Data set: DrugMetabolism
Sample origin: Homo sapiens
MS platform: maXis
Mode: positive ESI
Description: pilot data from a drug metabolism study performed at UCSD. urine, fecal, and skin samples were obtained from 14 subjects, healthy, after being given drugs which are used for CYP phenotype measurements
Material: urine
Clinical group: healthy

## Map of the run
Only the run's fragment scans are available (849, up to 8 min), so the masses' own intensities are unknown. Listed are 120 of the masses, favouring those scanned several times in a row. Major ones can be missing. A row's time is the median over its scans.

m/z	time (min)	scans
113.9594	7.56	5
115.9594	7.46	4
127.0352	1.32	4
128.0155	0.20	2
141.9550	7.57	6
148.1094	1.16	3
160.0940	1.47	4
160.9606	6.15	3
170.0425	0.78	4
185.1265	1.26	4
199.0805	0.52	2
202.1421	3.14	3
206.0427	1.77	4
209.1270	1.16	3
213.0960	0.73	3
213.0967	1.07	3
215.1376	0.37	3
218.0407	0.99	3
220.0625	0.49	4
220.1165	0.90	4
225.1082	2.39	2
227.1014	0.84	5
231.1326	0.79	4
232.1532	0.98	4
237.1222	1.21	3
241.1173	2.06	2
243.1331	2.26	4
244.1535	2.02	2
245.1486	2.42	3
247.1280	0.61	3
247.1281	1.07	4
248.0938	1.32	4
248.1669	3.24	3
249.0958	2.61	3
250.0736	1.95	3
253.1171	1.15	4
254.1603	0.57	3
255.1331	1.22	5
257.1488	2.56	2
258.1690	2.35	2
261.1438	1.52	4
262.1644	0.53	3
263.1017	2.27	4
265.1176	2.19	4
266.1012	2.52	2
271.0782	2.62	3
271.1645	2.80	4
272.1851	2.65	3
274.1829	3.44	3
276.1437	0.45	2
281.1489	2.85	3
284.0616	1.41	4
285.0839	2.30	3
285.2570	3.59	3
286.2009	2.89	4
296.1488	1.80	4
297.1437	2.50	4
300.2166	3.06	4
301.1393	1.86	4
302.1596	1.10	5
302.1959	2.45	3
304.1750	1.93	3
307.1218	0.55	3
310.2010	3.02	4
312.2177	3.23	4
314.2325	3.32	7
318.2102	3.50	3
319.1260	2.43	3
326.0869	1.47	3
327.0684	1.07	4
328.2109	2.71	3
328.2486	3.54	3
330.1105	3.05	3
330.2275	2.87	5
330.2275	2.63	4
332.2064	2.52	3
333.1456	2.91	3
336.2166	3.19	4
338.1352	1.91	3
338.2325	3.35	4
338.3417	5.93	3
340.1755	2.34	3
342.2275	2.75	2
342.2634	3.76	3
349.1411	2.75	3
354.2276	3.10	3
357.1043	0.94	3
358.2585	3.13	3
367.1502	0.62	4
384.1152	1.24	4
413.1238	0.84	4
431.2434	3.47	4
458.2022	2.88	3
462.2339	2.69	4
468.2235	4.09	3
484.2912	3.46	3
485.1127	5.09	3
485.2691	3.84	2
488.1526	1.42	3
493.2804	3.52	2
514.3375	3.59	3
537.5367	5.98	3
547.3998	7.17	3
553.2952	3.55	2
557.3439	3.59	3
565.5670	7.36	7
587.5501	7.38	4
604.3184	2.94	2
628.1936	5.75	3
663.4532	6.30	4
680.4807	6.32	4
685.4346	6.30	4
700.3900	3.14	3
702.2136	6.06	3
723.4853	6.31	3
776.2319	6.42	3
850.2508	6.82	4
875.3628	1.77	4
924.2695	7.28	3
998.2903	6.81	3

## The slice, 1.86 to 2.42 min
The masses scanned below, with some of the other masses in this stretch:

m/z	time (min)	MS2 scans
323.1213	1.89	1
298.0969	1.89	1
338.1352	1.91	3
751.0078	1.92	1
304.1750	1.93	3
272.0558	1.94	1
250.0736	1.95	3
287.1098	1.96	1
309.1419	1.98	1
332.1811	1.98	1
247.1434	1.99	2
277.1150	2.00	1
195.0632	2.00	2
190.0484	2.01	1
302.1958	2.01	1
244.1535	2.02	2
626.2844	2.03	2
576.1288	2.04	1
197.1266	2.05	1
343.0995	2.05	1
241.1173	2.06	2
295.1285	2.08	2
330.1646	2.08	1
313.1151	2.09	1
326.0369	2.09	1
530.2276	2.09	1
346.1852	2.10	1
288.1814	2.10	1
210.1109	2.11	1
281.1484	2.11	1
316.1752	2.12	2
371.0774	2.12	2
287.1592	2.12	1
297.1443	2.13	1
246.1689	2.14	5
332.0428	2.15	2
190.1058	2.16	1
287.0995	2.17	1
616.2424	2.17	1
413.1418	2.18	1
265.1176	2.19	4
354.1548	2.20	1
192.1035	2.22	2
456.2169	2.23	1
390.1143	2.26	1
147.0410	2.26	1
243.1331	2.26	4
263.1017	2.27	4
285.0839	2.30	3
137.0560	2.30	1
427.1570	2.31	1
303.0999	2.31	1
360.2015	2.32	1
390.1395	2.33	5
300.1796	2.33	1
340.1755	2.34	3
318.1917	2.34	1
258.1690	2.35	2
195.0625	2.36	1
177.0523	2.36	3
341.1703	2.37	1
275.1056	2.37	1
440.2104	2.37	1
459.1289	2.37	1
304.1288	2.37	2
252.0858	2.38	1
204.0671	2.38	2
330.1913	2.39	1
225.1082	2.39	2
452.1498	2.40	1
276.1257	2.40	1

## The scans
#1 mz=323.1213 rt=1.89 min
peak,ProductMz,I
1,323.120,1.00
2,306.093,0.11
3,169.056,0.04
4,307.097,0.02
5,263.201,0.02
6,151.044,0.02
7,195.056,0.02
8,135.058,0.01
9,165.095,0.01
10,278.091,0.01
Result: Mass differences fit NH3 to 306.093.

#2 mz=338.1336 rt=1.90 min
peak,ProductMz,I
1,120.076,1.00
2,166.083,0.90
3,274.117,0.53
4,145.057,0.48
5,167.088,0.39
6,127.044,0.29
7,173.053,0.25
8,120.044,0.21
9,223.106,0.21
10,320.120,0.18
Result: Best ion formula, uncertain: C15H20N3O6+.
Possible structures for C15H19N3O6 [M+H]+ (probability): Asp-Gly-Phe, NC(CC(=O)O)C(=O)NCC(=O)NC(Cc1ccccc1)C(=O)O, p=0.21; Gly-Asp-Phe, NCC(=O)NC(CC(=O)O)C(=O)NC(Cc1ccccc1)C(=O)O, p=0.04; none of these, p=0.75
Peak assignments: 120.044 = C7H6NO+; 120.076 = C3H10N3O2+; 223.106 = C11H15N2O3+; 274.117 = C14H16N3O3+ (CH2O2 + H2O lost); 320.120 = C15H18N3O5+ (H2O lost)

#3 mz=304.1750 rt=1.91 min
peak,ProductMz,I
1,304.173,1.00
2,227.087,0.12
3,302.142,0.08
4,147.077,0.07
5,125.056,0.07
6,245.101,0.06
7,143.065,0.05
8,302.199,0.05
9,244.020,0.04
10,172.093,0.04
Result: Best ion formula, uncertain: C14H26NO6+. This scan alone may not settle the call.

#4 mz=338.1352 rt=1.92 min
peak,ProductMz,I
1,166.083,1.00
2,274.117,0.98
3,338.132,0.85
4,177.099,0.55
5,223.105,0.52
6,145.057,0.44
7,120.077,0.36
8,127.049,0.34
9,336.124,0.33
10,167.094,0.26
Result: Best ion formula, uncertain: C15H20N3O6+.
Possible structures for C15H19N3O6 [M+H]+ (probability): Asp-Gly-Phe, NC(CC(=O)O)C(=O)NCC(=O)NC(Cc1ccccc1)C(=O)O, p=0.24; Gly-Asp-Phe, NCC(=O)NC(CC(=O)O)C(=O)NC(Cc1ccccc1)C(=O)O, p=0.09; NC(C(=O)CO)C(=O)NCC(=O)NC(Cc1ccccc1)C(=O)O (in silico), p=0.03; none of these, p=0.64
Peak assignments: 120.077 = C3H10N3O2+; 127.049 = C5H7N2O2+; 223.105 = C11H15N2O3+; 274.117 = C14H16N3O3+ (CH2O2 + H2O lost); 338.132 = C15H20N3O6+ precursor

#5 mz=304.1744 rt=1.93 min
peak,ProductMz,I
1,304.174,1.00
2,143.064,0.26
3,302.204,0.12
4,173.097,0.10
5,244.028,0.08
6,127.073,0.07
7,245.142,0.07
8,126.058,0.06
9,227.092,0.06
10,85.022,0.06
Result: Composition C14H26NO6+; not identified further. This scan alone may not settle the call.

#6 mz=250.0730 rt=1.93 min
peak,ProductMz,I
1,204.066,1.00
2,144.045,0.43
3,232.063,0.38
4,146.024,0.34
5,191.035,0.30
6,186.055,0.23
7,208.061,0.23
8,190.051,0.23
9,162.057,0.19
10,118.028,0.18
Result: Ion C9H16NO5S+, likely [M+H]+ of C9H15NO5S; structure open.
Possible structures for C9H15NO5S [M+H]+ (probability): CC(=O)NC(CSCC(C)C(=O)O)C(=O)O, p=0.32; CC(=O)NC(CSCCCC(=O)O)C(=O)O (in silico), p=0.07; 3-[(2R)-2-acetamido-2-carboxyethyl]sulfanylbutanoic acid, CC(=O)NC(CSC(C)CC(=O)O)C(=O)O, p=0.03; none of these, p=0.58
Peak assignments: 118.028 = C7H4NO+; 144.045 = C9H6NO+; 162.057 = C6H12NO2S+ (C3H4O3 lost); 190.051 = C7H12NO3S+ (C2H4O2 lost); 191.035 = C7H11O4S+ (C2H5NO lost); 204.066 = C8H14NO3S+ (CH2O2 lost); 208.061 = C7H14NO4S+ (C2H2O lost); 232.063 = C9H14NO4S+ (H2O lost)

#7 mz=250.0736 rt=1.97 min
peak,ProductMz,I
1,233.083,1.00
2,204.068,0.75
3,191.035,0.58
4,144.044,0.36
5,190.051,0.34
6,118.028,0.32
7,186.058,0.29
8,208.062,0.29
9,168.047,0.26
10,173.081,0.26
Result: Best ion formula, uncertain: C9H16NO5S+.
Possible structures for C9H15NO5S [M+H]+ (probability): CC(=O)NC(CSCC(C)C(=O)O)C(=O)O, p=0.38; none of these, p=0.62
Peak assignments: 118.028 = C7H4NO+; 144.044 = C9H6NO+; 168.047 = C8H10NOS+; 173.081 = C8H13O4+ (CH3NOS lost); 186.058 = C8H12NO2S+ (CH2O2 + H2O lost); 190.051 = C7H12NO3S+ (C2H4O2 lost); 191.035 = C7H11O4S+ (C2H5NO lost); 204.068 = C8H14NO3S+ (CH2O2 lost); 208.062 = C7H14NO4S+ (C2H2O lost)

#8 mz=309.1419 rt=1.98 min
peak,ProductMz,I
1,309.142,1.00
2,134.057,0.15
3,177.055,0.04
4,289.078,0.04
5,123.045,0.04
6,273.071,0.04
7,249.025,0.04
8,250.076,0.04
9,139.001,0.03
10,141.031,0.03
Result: Best ion formula, uncertain: C13H22N2NaO5+. Class: Carboxylic acids and derivatives. This ion alone may not settle the call.
Peak assignments: 123.045 = C7H7O2+; 134.057 = C6H9NNaO+; 177.055 = C10H9O3+; 309.142 = C13H22N2NaO5+ precursor

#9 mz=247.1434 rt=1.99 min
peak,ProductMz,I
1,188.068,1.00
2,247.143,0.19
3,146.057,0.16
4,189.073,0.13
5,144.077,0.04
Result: Composition C14H19N2O2+; not identified further. This scan alone may not settle the call.
Peak assignments: 188.068 = C11H10NO2+ (C3H9N lost); 247.143 = C14H19N2O2+ precursor

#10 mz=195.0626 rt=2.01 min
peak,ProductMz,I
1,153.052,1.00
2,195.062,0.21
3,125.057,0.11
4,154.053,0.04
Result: Best ion formula, uncertain: C8H12NaO4+. This scan alone may not settle the call.
Possible structures for C8H12O4 [M+Na]+ (probability): Methacrolein diacetate, C=C(C)C(OC(C)=O)OC(C)=O, p=0.27; none of these, p=0.73
Peak assignments: 125.057 = C5H10NaO2+ (C3H2O2 lost); 153.052 = C6H10NaO3+ (C2H2O lost); 195.062 = C8H12NaO4+ precursor

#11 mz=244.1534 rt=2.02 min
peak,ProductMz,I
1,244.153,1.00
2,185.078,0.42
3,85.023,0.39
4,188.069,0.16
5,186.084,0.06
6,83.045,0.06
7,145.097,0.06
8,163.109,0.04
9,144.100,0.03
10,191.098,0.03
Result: Composition C12H22NO4+; not identified further.

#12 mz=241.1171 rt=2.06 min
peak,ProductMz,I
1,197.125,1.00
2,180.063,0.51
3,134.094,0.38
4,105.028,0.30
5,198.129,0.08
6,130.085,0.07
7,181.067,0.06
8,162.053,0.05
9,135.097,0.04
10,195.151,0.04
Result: Ion C11H17N2O4+, likely [M+H]+ of C11H16N2O4; structure open. Class: Carboxylic acids and derivatives. This scan alone may not settle the call.
Possible structures for C11H16N2O4 [M+H]+ (probability): NC(CCCCn1cccc1C(=O)O)C(=O)O (in silico), p=0.11; none of these, p=0.89
Peak assignments: 105.028 = C2H5N2O3+; 130.085 = C6H12NO2+; 162.053 = C9H8NO2+; 180.063 = C9H10NO3+ (C2H7NO lost)

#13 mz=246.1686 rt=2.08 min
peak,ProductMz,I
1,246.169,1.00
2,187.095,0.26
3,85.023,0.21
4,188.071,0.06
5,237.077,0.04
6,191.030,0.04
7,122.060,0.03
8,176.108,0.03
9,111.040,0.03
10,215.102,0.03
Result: Composition C12H24NO4+; not identified further. This scan alone may not settle the call.

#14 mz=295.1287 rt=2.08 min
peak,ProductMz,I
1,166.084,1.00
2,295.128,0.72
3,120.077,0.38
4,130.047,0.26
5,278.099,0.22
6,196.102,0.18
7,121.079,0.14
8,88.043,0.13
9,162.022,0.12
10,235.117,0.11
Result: [M+H]+ of C14H18N2O5; best candidate, uncertain: Glutamylphenylalanine, NC(CCC(=O)NC(Cc1ccccc1)C(=O)O)C(=O)O. Class: Carboxylic acids and derivatives.
Possible structures for C14H18N2O5 [M+H]+ (probability): Glutamylphenylalanine, NC(CCC(=O)NC(Cc1ccccc1)C(=O)O)C(=O)O, p=0.58; CC(=O)NC(CO)C(=O)NC(Cc1ccccc1)C(=O)O, p=0.06; COC(=O)NCCC(=O)NC(Cc1ccccc1)C(=O)O, p=0.05; none of these, p=0.31
Peak assignments: 278.099 = C14H16NO5+ (NH3 lost); 295.128 = C14H19N2O5+ precursor

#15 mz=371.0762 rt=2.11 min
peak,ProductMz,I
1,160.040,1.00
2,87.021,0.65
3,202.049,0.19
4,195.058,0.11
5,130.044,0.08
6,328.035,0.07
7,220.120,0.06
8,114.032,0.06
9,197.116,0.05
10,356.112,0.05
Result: Unknown.

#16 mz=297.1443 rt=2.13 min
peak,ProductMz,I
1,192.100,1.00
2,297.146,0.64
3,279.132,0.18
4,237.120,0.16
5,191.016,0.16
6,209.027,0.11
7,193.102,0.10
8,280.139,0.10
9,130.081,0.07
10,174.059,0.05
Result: Best ion formula, uncertain: C14H21N2O5+.
Peak assignments: 192.100 = C11H14NO2+; 237.120 = C12H17N2O3+ (C2H4O2 lost); 279.132 = C14H19N2O4+ (H2O lost); 297.146 = C14H21N2O5+ precursor

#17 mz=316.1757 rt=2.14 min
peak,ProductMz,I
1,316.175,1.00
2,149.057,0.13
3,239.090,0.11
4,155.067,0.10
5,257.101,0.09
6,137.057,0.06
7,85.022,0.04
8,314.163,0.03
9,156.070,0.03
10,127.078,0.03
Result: Best ion formula, uncertain: C15H26NO6+. This scan alone may not settle the call.

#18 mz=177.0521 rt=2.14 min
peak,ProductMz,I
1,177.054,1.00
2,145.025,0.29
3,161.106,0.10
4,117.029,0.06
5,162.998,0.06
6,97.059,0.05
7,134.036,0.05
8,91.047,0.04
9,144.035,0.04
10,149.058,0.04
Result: Mass differences fit CO to 149.058, CH4O to 145.025.

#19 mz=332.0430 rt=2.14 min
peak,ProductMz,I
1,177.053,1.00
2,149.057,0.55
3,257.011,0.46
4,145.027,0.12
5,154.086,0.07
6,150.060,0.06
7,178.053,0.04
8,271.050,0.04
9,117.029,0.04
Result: Best ion formula, uncertain: C12H14NO8S+.
Peak assignments: 145.027 = C9H5O2+; 154.086 = C8H12NO2+; 177.053 = C10H9O3+; 257.011 = C10H9O6S+ (C2H5NO2 lost)

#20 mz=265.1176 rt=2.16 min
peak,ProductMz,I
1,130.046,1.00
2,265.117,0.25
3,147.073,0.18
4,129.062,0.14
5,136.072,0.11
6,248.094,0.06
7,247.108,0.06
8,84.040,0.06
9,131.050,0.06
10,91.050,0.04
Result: Composition C13H17N2O4+; not identified further. Some main peaks are unassigned, so the spectrum may be mixed.

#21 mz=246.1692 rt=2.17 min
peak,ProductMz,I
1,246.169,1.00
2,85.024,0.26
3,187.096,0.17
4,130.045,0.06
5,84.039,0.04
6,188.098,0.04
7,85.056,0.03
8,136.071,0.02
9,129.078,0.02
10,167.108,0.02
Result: Best ion formula, uncertain: C12H24NO4+.

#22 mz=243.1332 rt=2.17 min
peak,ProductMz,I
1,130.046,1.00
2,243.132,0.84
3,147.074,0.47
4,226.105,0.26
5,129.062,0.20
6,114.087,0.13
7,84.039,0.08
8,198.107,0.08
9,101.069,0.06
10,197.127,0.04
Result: Ion C11H19N2O4+, likely [M+H]+ of C11H18N2O4; structure open. Some main peaks are unassigned, so the spectrum may be mixed.

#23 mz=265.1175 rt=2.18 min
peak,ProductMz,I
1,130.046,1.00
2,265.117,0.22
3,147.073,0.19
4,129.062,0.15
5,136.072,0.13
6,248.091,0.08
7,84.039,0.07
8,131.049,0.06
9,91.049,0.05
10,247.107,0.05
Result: Composition C13H17N2O4+; not identified further. Some main peaks are unassigned, so the spectrum may be mixed.

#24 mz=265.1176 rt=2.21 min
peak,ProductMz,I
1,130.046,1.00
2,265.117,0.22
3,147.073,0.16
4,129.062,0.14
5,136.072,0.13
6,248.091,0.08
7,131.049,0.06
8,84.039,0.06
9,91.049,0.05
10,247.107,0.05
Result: Composition C13H17N2O4+; not identified further. Some main peaks are unassigned, so the spectrum may be mixed.

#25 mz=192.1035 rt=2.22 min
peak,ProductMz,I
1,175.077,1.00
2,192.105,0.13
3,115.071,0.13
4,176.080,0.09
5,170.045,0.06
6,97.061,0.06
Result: Best ion formula, uncertain: C8H18NO2S+. This scan alone may not settle the call.
Peak assignments: 175.077 = C8H15O2S+ (NH3 lost); 192.105 = C8H18NO2S+ precursor

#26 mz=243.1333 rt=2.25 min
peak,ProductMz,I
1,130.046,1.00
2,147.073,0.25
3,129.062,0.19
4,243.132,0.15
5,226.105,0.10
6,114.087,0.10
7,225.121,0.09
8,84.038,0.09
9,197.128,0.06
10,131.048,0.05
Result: Ion C11H19N2O4+, likely [M+H]+ of C11H18N2O4; structure open. Some main peaks are unassigned, so the spectrum may be mixed.

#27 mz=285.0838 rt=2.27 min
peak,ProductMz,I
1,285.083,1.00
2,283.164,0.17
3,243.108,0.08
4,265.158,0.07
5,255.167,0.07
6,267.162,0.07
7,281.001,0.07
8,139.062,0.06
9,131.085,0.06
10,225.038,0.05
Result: Composition C13H14N2NaO4+; not identified further. This ion alone may not settle the call.

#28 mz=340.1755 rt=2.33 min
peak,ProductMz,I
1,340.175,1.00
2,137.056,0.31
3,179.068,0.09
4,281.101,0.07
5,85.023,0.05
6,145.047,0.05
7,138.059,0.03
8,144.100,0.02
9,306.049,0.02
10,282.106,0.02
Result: Best ion formula, uncertain: C17H26NO6+.

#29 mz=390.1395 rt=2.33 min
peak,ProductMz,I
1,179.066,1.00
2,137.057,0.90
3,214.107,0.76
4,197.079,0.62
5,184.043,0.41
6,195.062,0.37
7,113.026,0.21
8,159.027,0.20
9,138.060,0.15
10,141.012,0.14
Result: Composition C16H24NO10+; not identified further.
Peak assignments: 159.027 = C6H7O5+; 184.043 = C4H10NO7+; 195.062 = C10H11O4+; 197.079 = C10H13O4+; 214.107 = C10H16NO4+

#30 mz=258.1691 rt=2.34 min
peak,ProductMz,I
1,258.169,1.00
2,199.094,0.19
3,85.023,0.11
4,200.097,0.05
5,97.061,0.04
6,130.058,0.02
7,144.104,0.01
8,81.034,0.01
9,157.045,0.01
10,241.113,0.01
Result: Composition C13H24NO4+; not identified further.

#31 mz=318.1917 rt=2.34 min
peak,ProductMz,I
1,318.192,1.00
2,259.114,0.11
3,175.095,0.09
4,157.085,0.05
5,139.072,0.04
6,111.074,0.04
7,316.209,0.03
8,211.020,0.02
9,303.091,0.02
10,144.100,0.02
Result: A weak lead: CAR 8:1;O2, C15H27NO6, [M+H]+.

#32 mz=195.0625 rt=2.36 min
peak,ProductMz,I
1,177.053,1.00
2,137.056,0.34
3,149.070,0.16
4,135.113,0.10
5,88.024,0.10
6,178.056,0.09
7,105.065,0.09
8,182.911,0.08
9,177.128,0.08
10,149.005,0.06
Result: Not annotated.

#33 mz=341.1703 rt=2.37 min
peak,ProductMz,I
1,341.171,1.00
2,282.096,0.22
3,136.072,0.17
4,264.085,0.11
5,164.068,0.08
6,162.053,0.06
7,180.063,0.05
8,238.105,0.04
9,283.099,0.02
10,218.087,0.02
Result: Mass differences fit C3H9N to 282.096. Ranked ion formulas (unconfirmed): C16H25N2O6+ 0.20.

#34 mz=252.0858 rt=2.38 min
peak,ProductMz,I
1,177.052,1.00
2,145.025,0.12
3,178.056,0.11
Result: Composition C12H14NO5+; not identified further.
Peak assignments: 177.052 = C10H9O3+ (C2H5NO2 lost)

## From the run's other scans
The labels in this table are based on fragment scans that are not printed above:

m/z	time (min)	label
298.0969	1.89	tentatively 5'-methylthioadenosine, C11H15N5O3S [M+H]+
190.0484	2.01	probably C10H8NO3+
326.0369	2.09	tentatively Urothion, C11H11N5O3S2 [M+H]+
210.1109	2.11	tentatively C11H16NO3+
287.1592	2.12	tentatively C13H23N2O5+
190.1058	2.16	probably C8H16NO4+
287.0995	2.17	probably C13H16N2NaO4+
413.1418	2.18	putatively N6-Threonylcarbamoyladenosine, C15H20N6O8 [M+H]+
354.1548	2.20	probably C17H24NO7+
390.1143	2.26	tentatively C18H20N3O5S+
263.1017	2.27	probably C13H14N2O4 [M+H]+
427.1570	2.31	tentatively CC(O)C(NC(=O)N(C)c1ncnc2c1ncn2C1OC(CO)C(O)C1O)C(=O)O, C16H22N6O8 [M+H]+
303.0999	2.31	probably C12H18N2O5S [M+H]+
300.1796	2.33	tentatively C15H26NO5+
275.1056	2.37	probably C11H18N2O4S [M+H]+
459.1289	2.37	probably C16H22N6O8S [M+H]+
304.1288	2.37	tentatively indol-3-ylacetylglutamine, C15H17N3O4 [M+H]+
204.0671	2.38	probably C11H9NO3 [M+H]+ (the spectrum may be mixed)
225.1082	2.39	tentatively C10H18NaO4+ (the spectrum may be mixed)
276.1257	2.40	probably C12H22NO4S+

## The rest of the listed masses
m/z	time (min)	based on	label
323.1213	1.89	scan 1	unlabelled
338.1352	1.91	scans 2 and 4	tentatively C15H20N3O6+
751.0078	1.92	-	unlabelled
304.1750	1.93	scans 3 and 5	tentatively C14H26NO6+
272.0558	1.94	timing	probably [M+Na]+ of the molecule that gives 250.0736 (C9H15NO5S)
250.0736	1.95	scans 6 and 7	probably C9H15NO5S [M+H]+
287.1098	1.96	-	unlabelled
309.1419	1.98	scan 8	tentatively C13H22N2NaO5+
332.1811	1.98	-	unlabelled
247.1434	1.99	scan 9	probably C14H19N2O2+
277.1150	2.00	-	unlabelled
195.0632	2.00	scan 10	tentatively C8H12NaO4+
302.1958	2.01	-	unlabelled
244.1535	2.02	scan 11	probably C12H22NO4+
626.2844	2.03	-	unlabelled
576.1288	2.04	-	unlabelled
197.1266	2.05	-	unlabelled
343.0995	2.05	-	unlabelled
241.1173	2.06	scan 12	probably C11H16N2O4 [M+H]+
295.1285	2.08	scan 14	tentatively Glutamylphenylalanine, C14H18N2O5 [M+H]+
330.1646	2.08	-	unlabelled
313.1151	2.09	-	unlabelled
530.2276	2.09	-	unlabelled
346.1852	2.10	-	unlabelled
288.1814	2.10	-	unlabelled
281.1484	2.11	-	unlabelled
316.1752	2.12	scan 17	tentatively C15H26NO6+
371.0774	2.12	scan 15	unlabelled
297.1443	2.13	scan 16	tentatively C14H21N2O5+
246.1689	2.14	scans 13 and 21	probably C12H24NO4+
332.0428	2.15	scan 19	tentatively C12H14NO8S+
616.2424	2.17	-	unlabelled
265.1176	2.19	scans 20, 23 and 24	probably C13H17N2O4+ (the spectrum may be mixed)
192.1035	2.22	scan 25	tentatively C8H18NO2S+
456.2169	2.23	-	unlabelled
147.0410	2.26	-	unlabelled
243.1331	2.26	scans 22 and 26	probably C11H18N2O4 [M+H]+ (the spectrum may be mixed)
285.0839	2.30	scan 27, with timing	probably [M+Na]+ of the molecule that gives 263.1017 (C13H14N2O4)
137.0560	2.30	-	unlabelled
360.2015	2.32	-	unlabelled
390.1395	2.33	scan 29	C16H24NO10+
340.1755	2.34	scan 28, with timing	tentatively C17H26NO6+, though it may just be [M+Na]+ of the molecule that gives 318.1917 (tentatively CAR 8:1;O2)
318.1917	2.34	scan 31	tentatively CAR 8:1;O2, C15H27NO6 [M+H]+
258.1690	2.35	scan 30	probably C13H24NO4+
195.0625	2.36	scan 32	unlabelled
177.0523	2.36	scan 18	unlabelled
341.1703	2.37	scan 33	unlabelled
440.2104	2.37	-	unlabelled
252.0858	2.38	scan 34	C12H14NO5+
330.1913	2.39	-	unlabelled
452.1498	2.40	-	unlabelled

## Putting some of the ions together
- At 1.95 min, 2 masses probably come from one molecule, C9H15NO5S: 250.0736 [M+H]+ and 272.0558 [M+Na]+.
- At 2.27 min, 2 masses probably come from one molecule, C13H14N2O4: 263.1017 [M+H]+ and 285.0839 [M+Na]+.